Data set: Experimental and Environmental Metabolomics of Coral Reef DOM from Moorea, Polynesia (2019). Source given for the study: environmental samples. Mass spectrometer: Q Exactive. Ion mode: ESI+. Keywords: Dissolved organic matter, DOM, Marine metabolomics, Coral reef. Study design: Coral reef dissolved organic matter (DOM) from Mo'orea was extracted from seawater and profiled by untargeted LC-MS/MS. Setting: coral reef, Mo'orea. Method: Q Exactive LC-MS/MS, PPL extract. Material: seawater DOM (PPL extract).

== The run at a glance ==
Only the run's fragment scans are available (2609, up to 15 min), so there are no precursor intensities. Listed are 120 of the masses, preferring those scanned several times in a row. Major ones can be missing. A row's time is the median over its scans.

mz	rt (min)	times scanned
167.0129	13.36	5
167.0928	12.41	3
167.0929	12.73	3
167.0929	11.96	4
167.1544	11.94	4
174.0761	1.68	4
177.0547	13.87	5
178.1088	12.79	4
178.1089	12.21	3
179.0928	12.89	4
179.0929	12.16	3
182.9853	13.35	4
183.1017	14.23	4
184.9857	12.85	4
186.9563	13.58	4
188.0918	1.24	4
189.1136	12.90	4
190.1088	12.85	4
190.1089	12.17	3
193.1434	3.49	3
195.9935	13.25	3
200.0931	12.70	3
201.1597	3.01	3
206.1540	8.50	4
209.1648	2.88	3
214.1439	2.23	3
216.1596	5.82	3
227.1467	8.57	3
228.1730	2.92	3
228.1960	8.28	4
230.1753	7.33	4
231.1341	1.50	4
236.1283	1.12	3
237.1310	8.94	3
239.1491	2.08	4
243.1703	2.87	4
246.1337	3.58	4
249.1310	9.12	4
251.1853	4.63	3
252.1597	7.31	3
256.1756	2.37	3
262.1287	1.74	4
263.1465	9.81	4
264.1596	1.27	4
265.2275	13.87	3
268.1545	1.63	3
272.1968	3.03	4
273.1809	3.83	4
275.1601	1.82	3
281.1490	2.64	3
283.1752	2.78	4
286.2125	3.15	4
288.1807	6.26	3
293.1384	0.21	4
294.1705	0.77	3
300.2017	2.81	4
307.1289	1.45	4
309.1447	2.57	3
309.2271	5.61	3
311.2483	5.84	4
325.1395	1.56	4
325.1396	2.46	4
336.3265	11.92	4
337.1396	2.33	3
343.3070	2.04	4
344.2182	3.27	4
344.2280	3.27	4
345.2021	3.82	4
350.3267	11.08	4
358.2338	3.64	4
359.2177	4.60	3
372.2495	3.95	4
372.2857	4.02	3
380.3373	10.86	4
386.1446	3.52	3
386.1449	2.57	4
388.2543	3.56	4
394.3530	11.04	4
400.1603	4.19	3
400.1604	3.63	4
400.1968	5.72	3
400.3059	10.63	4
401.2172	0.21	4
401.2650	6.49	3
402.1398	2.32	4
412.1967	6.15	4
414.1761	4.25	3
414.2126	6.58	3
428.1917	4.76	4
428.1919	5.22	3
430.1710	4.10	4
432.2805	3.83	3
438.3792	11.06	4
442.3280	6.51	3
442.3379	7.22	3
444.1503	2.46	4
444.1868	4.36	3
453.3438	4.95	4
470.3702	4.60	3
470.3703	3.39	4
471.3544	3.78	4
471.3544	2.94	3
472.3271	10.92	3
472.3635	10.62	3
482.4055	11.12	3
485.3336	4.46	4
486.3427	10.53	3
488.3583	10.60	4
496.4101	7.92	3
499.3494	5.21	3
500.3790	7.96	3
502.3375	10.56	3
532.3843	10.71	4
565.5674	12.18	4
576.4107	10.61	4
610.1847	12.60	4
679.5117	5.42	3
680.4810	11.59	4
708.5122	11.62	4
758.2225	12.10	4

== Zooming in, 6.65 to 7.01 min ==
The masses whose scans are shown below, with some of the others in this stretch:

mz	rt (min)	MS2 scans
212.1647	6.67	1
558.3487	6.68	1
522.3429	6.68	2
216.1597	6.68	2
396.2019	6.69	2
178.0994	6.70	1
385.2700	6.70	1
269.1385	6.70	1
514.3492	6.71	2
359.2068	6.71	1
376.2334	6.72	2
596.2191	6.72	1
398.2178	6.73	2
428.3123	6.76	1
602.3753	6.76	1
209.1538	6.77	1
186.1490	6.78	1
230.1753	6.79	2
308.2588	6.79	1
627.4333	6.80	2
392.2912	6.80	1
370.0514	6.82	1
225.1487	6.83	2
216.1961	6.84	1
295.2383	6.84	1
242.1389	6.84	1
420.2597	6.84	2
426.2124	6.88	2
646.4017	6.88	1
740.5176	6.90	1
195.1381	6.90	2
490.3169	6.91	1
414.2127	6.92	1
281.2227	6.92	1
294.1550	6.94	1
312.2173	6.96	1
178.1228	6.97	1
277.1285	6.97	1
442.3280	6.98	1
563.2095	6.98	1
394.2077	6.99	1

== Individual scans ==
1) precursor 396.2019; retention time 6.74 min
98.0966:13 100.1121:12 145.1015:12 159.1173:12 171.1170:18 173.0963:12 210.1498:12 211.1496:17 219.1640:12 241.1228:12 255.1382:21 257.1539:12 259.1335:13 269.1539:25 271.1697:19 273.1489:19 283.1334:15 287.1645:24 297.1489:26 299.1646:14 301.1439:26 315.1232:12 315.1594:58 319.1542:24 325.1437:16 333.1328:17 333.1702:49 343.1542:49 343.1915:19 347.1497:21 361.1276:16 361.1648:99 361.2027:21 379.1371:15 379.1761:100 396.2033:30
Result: Composition C20H30NO7+; not identified further. Estimated probability 1.00.
Peak assignments: m/z 396.2033 C20H30NO7+ (precursor); m/z 379.1761 C20H27O7+ (NH3 lost); m/z 361.1648 C20H25O6+ (H2O + NH3 lost); m/z 347.1497 C19H23O6+; m/z 343.1542 C20H23O5+ (2 H2O + NH3 lost); m/z 333.1702 C19H25O5+ (CH5NO2 lost); m/z 333.1328 C18H21O6+; m/z 325.1437 C20H21O4+; m/z 319.1542 C18H23O5+ (C2H7NO2 lost); m/z 315.1594 C19H23O4+; m/z 315.1232 C18H19O5+; m/z 301.1439 C18H21O4+; m/z 299.1646 C19H23O3+; m/z 297.1489 C19H21O3+; m/z 287.1645 C18H23O3+; m/z 283.1334 C18H19O3+; m/z 273.1489 C17H21O3+; m/z 271.1697 C18H23O2+; m/z 269.1539 C18H21O2+; m/z 259.1335 C16H19O3+; m/z 257.1539 C17H21O2+; m/z 255.1382 C17H19O2+; m/z 210.1498 C12H20NO2+; m/z 173.0963 C12H13O+; m/z 171.1170 C13H15+; m/z 159.1173 C12H15+; m/z 145.1015 C11H13+

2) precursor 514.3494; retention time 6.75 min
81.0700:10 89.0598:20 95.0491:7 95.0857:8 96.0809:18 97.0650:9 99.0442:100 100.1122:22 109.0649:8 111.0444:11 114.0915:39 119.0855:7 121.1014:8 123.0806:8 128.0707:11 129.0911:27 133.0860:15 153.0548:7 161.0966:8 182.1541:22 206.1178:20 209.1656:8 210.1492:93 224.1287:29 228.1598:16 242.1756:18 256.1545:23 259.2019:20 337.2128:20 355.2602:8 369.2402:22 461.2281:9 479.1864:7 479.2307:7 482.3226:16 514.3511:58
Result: [M+H]+ of C26H47N3O7; a weak lead is COC(=O)CCCCCNC(=O)CCCCCNC(=O)CCCCCNC(=O)CCCCC(=O)OC or something close to it. Estimated probability 0.51. Class: Fatty Acyls.
Chance of each structure for C26H47N3O7 [M+H]+: 0.27 COC(=O)CCCCCNC(=O)CCCCCNC(=O)CCCCCNC(=O)CCCCC(=O)OC; 0.73 not listed
Peak assignments: m/z 514.3511 C26H48N3O7+ (precursor); m/z 482.3226 C25H44N3O6+ (CH4O lost); m/z 369.2402 C19H33N2O5+; m/z 355.2602 C19H35N2O4+; m/z 337.2128 C18H29N2O4+; m/z 259.2019 C13H27N2O3+; m/z 256.1545 C13H22NO4+; m/z 242.1756 C13H24NO3+; m/z 228.1598 C12H22NO3+; m/z 224.1287 C12H18NO3+; m/z 210.1492 C12H20NO2+; m/z 209.1656 C12H21N2O+; m/z 206.1178 C12H16NO2+; m/z 182.1541 C11H20NO+; m/z 161.0966 C11H13O+; m/z 153.0548 C8H9O3+; m/z 129.0911 C7H13O2+; m/z 128.0707 C6H10NO2+; m/z 123.0806 C8H11O+; m/z 121.1014 C9H13+; m/z 119.0855 C9H11+; m/z 114.0915 C6H12NO+; m/z 111.0444 C6H7O2+; m/z 109.0649 C7H9O+; m/z 100.1122 C6H14N+; m/z 99.0442 C5H7O2+; m/z 97.0650 C6H9O+; m/z 96.0809 C6H10N+; m/z 95.0857 C7H11+; m/z 95.0491 C6H7O+; m/z 81.0700 C6H9+

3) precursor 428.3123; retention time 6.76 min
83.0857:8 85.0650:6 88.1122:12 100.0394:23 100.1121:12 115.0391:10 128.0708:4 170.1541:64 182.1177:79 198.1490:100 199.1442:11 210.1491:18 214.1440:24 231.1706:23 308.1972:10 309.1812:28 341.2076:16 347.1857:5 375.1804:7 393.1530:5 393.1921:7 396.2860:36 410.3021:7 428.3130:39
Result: C22H42N3O5+; most likely C22H41N3O5 as [M+H]+. No structure assigned. Estimated probability 0.98.
Peak assignments: m/z 428.3130 C22H42N3O5+ (precursor); m/z 410.3021 C22H40N3O4+ (H2O lost); m/z 396.2860 C21H38N3O4+ (CH4O lost); m/z 341.2076 C17H29N2O5+ (C5H13N lost); m/z 308.1972 C18H28O4+•; m/z 231.1706 C11H23N2O3+; m/z 214.1440 C11H20NO3+; m/z 210.1491 C12H20NO2+; m/z 199.1442 C10H19N2O2+; m/z 198.1490 C11H20NO2+; m/z 182.1177 C10H16NO2+; m/z 170.1541 C10H20NO+; m/z 128.0708 C6H10NO2+; m/z 115.0391 C5H7O3+; m/z 100.1121 C6H14N+; m/z 100.0394 C4H6NO2+; m/z 88.1122 C5H14N+; m/z 85.0650 C5H9O+; m/z 83.0857 C6H11+

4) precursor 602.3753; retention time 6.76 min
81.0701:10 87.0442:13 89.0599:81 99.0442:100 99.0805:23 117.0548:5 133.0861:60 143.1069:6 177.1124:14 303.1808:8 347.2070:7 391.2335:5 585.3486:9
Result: C27H56NO13+; most likely C27H52O13 as [M+NH4]+. No structure assigned. Estimated probability 1.00.
Peak assignments: m/z 585.3486 C27H53O13+ (NH3 lost); m/z 303.1808 C15H27O6+; m/z 177.1124 C8H17O4+; m/z 143.1069 C8H15O2+; m/z 133.0861 C6H13O3+; m/z 117.0548 C5H9O3+; m/z 99.0805 C6H11O+; m/z 99.0442 C5H7O2+; m/z 89.0599 C4H9O2+; m/z 87.0442 C4H7O2+; m/z 81.0701 C6H9+

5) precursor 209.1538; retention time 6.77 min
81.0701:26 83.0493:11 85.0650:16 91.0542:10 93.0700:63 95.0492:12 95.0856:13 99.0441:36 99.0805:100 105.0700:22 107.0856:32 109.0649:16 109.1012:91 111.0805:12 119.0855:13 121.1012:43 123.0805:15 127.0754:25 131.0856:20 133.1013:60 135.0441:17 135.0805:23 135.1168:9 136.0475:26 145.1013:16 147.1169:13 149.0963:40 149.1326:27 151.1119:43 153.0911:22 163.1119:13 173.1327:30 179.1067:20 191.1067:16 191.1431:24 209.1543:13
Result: C13H21O2+; most likely C13H20O2 as [M+H]+. No structure assigned. Estimated probability 0.79.
Peak assignments: m/z 209.1543 C13H21O2+ (precursor); m/z 191.1431 C13H19O+ (H2O lost); m/z 179.1067 C11H15O2+ (C2H6 lost); m/z 173.1327 C13H17+ (2 H2O lost); m/z 163.1119 C11H15O+ (C2H6O lost); m/z 153.0911 C9H13O2+ (C4H8 lost); m/z 151.1119 C10H15O+ (C3H6O lost); m/z 149.1326 C11H17+ (C2H4O2 lost); m/z 149.0963 C10H13O+ (C3H8O lost); m/z 147.1169 C11H15+ (C2H6O2 lost); m/z 145.1013 C11H13+; m/z 135.1168 C10H15+ (C3H6O2 lost); m/z 135.0805 C9H11O+ (C4H10O lost); m/z 133.1013 C10H13+ (C3H8O2 lost); m/z 131.0856 C10H11+; m/z 127.0754 C7H11O2+ (C6H10 lost); m/z 123.0805 C8H11O+ (C5H10O lost); m/z 121.1012 C9H13+ (C4H8O2 lost); m/z 119.0855 C9H11+ (C4H10O2 lost); m/z 111.0805 C7H11O+ (C6H10O lost); m/z 109.1012 C8H13+; m/z 109.0649 C7H9O+; m/z 107.0856 C8H11+; m/z 105.0700 C8H9+; m/z 99.0805 C6H11O+; m/z 99.0441 C5H7O2+; m/z 95.0856 C7H11+; m/z 95.0492 C6H7O+; m/z 93.0700 C7H9+; m/z 91.0542 C7H7+; m/z 85.0650 C5H9O+; m/z 83.0493 C5H7O+; m/z 81.0701 C6H9+

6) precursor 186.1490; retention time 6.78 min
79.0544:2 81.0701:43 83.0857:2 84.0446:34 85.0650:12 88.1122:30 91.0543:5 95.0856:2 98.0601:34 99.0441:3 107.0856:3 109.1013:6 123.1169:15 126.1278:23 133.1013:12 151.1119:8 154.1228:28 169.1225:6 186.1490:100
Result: Composition C10H20NO2+; not identified further. Estimated probability 1.00.
Peak assignments: m/z 186.1490 C10H20NO2+ (precursor); m/z 169.1225 C10H17O2+ (NH3 lost); m/z 154.1228 C9H16NO+ (CH4O lost); m/z 151.1119 C10H15O+ (H2O + NH3 lost); m/z 133.1013 C10H13+ (2 H2O + NH3 lost); m/z 126.1278 C8H16N+ (C2H4O2 lost); m/z 123.1169 C9H15+ (CH5NO2 lost); m/z 109.1013 C8H13+ (C2H7NO2 lost); m/z 107.0856 C8H11+; m/z 99.0441 C5H7O2+ (C5H13N lost); m/z 98.0601 C5H8NO+ (C5H12O lost); m/z 95.0856 C7H11+ (C3H9NO2 lost); m/z 91.0543 C7H7+; m/z 88.1122 C5H14N+ (C5H6O2 lost); m/z 85.0650 C5H9O+; m/z 84.0446 C4H6NO+; m/z 83.0857 C6H11+; m/z 81.0701 C6H9+; m/z 79.0544 C6H7+

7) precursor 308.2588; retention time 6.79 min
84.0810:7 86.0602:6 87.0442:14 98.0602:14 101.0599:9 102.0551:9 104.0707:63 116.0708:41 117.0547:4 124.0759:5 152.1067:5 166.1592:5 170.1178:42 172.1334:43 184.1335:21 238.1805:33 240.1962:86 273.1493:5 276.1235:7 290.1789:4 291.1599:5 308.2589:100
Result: Composition C19H34NO2+; not identified further. Estimated probability 1.00.
Peak assignments: m/z 308.2589 C19H34NO2+ (precursor); m/z 240.1962 C14H26NO2+ (C5H8 lost); m/z 238.1805 C14H24NO2+ (C5H10 lost); m/z 184.1335 C10H18NO2+; m/z 172.1334 C9H18NO2+; m/z 170.1178 C9H16NO2+; m/z 166.1592 C11H20N+; m/z 152.1067 C9H14NO+; m/z 124.0759 C7H10NO+; m/z 116.0708 C5H10NO2+; m/z 104.0707 C4H10NO2+; m/z 102.0551 C4H8NO2+; m/z 101.0599 C5H9O2+; m/z 98.0602 C5H8NO+; m/z 87.0442 C4H7O2+; m/z 86.0602 C4H8NO+; m/z 84.0810 C5H10N+

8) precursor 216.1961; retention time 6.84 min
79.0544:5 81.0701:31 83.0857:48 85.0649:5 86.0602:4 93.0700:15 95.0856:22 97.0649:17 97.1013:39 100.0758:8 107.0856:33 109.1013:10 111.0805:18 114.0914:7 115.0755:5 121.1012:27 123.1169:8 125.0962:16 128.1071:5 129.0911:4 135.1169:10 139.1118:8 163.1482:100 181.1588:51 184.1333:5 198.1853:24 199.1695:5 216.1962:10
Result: Composition C12H26NO2+; not identified further. Estimated probability 1.00.
Peak assignments: m/z 216.1962 C12H26NO2+ (precursor); m/z 199.1695 C12H23O2+ (NH3 lost); m/z 198.1853 C12H24NO+ (H2O lost); m/z 181.1588 C12H21O+ (H2O + NH3 lost); m/z 163.1482 C12H19+ (2 H2O + NH3 lost); m/z 139.1118 C9H15O+; m/z 135.1169 C10H15+; m/z 129.0911 C7H13O2+ (C5H13N lost); m/z 128.1071 C7H14NO+ (C5H12O lost); m/z 123.1169 C9H15+; m/z 121.1012 C9H13+; m/z 115.0755 C6H11O2+; m/z 114.0914 C6H12NO+; m/z 111.0805 C7H11O+; m/z 109.1013 C8H13+; m/z 107.0856 C8H11+; m/z 100.0758 C5H10NO+; m/z 97.1013 C7H13+; m/z 97.0649 C6H9O+; m/z 95.0856 C7H11+; m/z 93.0700 C7H9+; m/z 86.0602 C4H8NO+; m/z 85.0649 C5H9O+; m/z 83.0857 C6H11+; m/z 81.0701 C6H9+; m/z 79.0544 C6H7+

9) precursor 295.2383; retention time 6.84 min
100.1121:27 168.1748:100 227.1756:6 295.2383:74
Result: Composition C17H31N2O2+; not identified further. Estimated probability 0.97.
Peak assignments: m/z 295.2383 C17H31N2O2+ (precursor); m/z 227.1756 C12H23N2O2+ (C5H8 lost); m/z 168.1748 C11H22N+; m/z 100.1121 C6H14N+

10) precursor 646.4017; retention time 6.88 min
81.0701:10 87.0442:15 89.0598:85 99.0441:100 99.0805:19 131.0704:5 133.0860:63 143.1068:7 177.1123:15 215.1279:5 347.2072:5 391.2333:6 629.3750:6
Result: C29H60NO14+; most likely C29H56O14 as [M+NH4]+. No structure assigned. Estimated probability 0.98. Class: Carboxylic acids and derivatives.
Chance of each structure for C29H56O14 [M+NH4]+: 0.21 C#CCOCCOCCOCCOCCOCCOCCOCCOCCOCCOCCOCCOCCOCCO; 0.79 not listed
Peak assignments: m/z 629.3750 C29H57O14+ (NH3 lost); m/z 347.2072 C17H31O7+; m/z 215.1279 C11H19O4+; m/z 177.1123 C8H17O4+; m/z 143.1068 C8H15O2+; m/z 133.0860 C6H13O3+; m/z 131.0704 C6H11O3+; m/z 99.0805 C6H11O+; m/z 99.0441 C5H7O2+; m/z 89.0598 C4H9O2+; m/z 87.0442 C4H7O2+; m/z 81.0701 C6H9+

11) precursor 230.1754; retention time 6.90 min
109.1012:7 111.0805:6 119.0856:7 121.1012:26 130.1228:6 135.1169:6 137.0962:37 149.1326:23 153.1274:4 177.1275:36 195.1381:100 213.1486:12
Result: Composition C12H24NO3+; not identified further. Estimated probability 1.00. Class: Lactones.
Peak assignments: m/z 213.1486 C12H21O3+ (NH3 lost); m/z 195.1381 C12H19O2+ (H2O + NH3 lost); m/z 177.1275 C12H17O+ (2 H2O + NH3 lost); m/z 153.1274 C10H17O+ (C2H7NO2 lost); m/z 149.1326 C11H17+; m/z 137.0962 C9H13O+; m/z 135.1169 C10H15+; m/z 121.1012 C9H13+; m/z 119.0856 C9H11+; m/z 111.0805 C7H11O+; m/z 109.1012 C8H13+

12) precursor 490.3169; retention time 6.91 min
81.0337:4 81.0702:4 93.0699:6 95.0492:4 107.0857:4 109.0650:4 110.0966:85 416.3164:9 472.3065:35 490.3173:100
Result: Composition C28H44NO6+; not identified further. Estimated probability 1.00.
Peak assignments: m/z 490.3173 C28H44NO6+ (precursor); m/z 472.3065 C28H42NO5+ (H2O lost); m/z 416.3164 C26H42NO3+ (C2H2O3 lost); m/z 110.0966 C7H12N+; m/z 109.0650 C7H9O+; m/z 107.0857 C8H11+; m/z 95.0492 C6H7O+; m/z 93.0699 C7H9+; m/z 81.0702 C6H9+; m/z 81.0337 C5H5O+

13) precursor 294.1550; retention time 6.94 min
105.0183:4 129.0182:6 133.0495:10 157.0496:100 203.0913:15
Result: Level 2: Triethyl citrate | C12H20O7 | [M+NH4]+ | CCOC(=O)CC(O)(CC(=O)OCC)C(=O)OCC.
Peak assignments: m/z 203.0913 C9H15O5+ (C3H9NO2 lost); m/z 157.0496 C7H9O4+; m/z 133.0495 C5H9O4+; m/z 129.0182 C5H5O4+; m/z 105.0183 C3H5O4+

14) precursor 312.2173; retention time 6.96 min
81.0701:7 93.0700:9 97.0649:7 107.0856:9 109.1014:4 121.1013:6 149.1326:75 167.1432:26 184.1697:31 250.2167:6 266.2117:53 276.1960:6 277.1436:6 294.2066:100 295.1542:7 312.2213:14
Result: Composition C17H30NO4+; not identified further. Estimated probability 1.00.
Peak assignments: m/z 294.2066 C17H28NO3+ (H2O lost); m/z 276.1960 C17H26NO2+ (2 H2O lost); m/z 266.2117 C16H28NO2+ (CH2O2 lost); m/z 250.2167 C16H28NO+ (CH2O3 lost); m/z 184.1697 C11H22NO+; m/z 167.1432 C11H19O+; m/z 149.1326 C11H17+; m/z 121.1013 C9H13+; m/z 109.1014 C8H13+; m/z 107.0856 C8H11+; m/z 97.0649 C6H9O+; m/z 93.0700 C7H9+; m/z 81.0701 C6H9+

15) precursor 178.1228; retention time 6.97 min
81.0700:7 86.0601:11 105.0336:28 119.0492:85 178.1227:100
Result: C11H16NO+; most likely C11H15NO as [M+H]+. No structure assigned. Estimated probability 1.00. Class: Benzene and substituted derivatives.
Peak assignments: m/z 178.1227 C11H16NO+ (precursor); m/z 119.0492 C8H7O+ (C3H9N lost); m/z 105.0336 C7H5O+ (C4H11N lost); m/z 86.0601 C4H8NO+ (C7H8 lost); m/z 81.0700 C6H9+ (C5H7NO lost)

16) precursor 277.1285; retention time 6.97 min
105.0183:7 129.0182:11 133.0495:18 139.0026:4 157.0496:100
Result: Elutes with scan 13, and the two masses fit one molecule, C12H20O7, as [M+NH4]+ there and [M+H]+ here. Neutral formula C12H20O7 ([M+H]+); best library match Triethyl citrate, SMILES CCOC(=O)CC(O)(CC(=O)OCC)C(=O)OCC. Compound class: Organic acids and derivatives / Carboxylic acids and derivatives.
Peak assignments: m/z 157.0496 C7H9O4+; m/z 133.0495 C5H9O4+; m/z 129.0182 C5H5O4+; m/z 105.0183 C3H5O4+

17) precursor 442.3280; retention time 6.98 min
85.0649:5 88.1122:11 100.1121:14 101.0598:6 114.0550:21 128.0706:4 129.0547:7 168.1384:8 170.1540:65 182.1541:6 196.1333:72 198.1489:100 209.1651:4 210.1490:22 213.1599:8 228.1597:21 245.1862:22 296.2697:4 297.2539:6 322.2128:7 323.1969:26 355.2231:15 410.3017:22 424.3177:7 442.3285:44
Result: C23H44N3O5+; most likely C23H43N3O5 as [M+H]+. No structure assigned. Estimated probability 0.97. Class: Fatty Acyls.
Peak assignments: m/z 442.3285 C23H44N3O5+ (precursor); m/z 424.3177 C23H42N3O4+ (H2O lost); m/z 410.3017 C22H40N3O4+ (CH4O lost); m/z 355.2231 C18H31N2O5+ (C5H13N lost); m/z 297.2539 C17H33N2O2+; m/z 296.2697 C17H34N3O+; m/z 245.1862 C12H25N2O3+; m/z 228.1597 C12H22NO3+; m/z 213.1599 C11H21N2O2+; m/z 210.1490 C12H20NO2+; m/z 209.1651 C12H21N2O+; m/z 198.1489 C11H20NO2+; m/z 196.1333 C11H18NO2+; m/z 182.1541 C11H20NO+; m/z 170.1540 C10H20NO+; m/z 168.1384 C10H18NO+; m/z 129.0547 C6H9O3+; m/z 128.0706 C6H10NO2+; m/z 114.0550 C5H8NO2+; m/z 101.0598 C5H9O2+; m/z 100.1121 C6H14N+; m/z 88.1122 C5H14N+; m/z 85.0649 C5H9O+

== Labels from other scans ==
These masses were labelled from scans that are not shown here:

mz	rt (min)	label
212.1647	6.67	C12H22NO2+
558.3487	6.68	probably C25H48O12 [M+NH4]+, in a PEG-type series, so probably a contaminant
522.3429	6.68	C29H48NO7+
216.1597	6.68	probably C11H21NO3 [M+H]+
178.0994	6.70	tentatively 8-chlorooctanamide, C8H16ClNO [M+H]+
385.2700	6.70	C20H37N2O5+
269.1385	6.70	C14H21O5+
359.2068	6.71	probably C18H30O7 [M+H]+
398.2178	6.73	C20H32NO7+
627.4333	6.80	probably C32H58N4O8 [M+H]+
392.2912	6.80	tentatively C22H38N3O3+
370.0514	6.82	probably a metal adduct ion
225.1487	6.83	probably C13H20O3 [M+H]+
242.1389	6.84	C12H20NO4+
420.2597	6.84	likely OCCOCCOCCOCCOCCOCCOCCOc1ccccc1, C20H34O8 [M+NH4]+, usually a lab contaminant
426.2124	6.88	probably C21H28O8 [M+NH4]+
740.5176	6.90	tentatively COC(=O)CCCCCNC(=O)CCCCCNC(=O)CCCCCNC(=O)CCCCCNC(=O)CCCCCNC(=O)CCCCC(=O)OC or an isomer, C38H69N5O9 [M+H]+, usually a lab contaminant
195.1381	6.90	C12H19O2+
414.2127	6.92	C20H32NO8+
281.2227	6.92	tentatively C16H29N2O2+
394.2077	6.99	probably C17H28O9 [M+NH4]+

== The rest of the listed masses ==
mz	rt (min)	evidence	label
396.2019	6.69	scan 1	C20H30NO7+
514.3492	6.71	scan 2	tentatively COC(=O)CCCCCNC(=O)CCCCCNC(=O)CCCCCNC(=O)CCCCC(=O)OC or an isomer, C26H47N3O7 [M+H]+, usually a lab contaminant
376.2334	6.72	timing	probably [M+NH4]+ of the molecule that gives 359.2068 (C18H30O7)
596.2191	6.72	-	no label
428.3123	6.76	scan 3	probably C22H41N3O5 [M+H]+
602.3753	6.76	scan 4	probably C27H52O13 [M+NH4]+, in a PEG-type series, so probably a contaminant
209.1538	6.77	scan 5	probably C13H20O2 [M+H]+
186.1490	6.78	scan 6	C10H20NO2+
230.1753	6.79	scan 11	C12H24NO3+
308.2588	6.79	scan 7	C19H34NO2+
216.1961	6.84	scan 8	C12H26NO2+
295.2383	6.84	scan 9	C17H31N2O2+
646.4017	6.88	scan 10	probably C29H56O14 [M+NH4]+, in a PEG-type series, so probably a contaminant
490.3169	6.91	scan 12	C28H44NO6+
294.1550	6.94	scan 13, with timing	probably [M+NH4]+ of the molecule that gives 277.1285 (putatively Triethyl citrate), usually a lab contaminant
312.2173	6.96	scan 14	C17H30NO4+
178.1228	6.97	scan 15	probably C11H15NO [M+H]+
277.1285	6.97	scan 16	putatively Triethyl citrate, C12H20O7 [M+H]+, usually a lab contaminant
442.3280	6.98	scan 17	probably C23H43N3O5 [M+H]+
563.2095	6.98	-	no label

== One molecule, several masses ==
- At 6.71 min, 2 masses probably come from one molecule, C18H30O7: 359.2068 [M+H]+ and 376.2334 [M+NH4]+.
- At 6.97 min, 2 masses probably come from one molecule, putatively Triethyl citrate (C12H20O7), usually a lab contaminant: 277.1285 [M+H]+ and 294.1550 [M+NH4]+.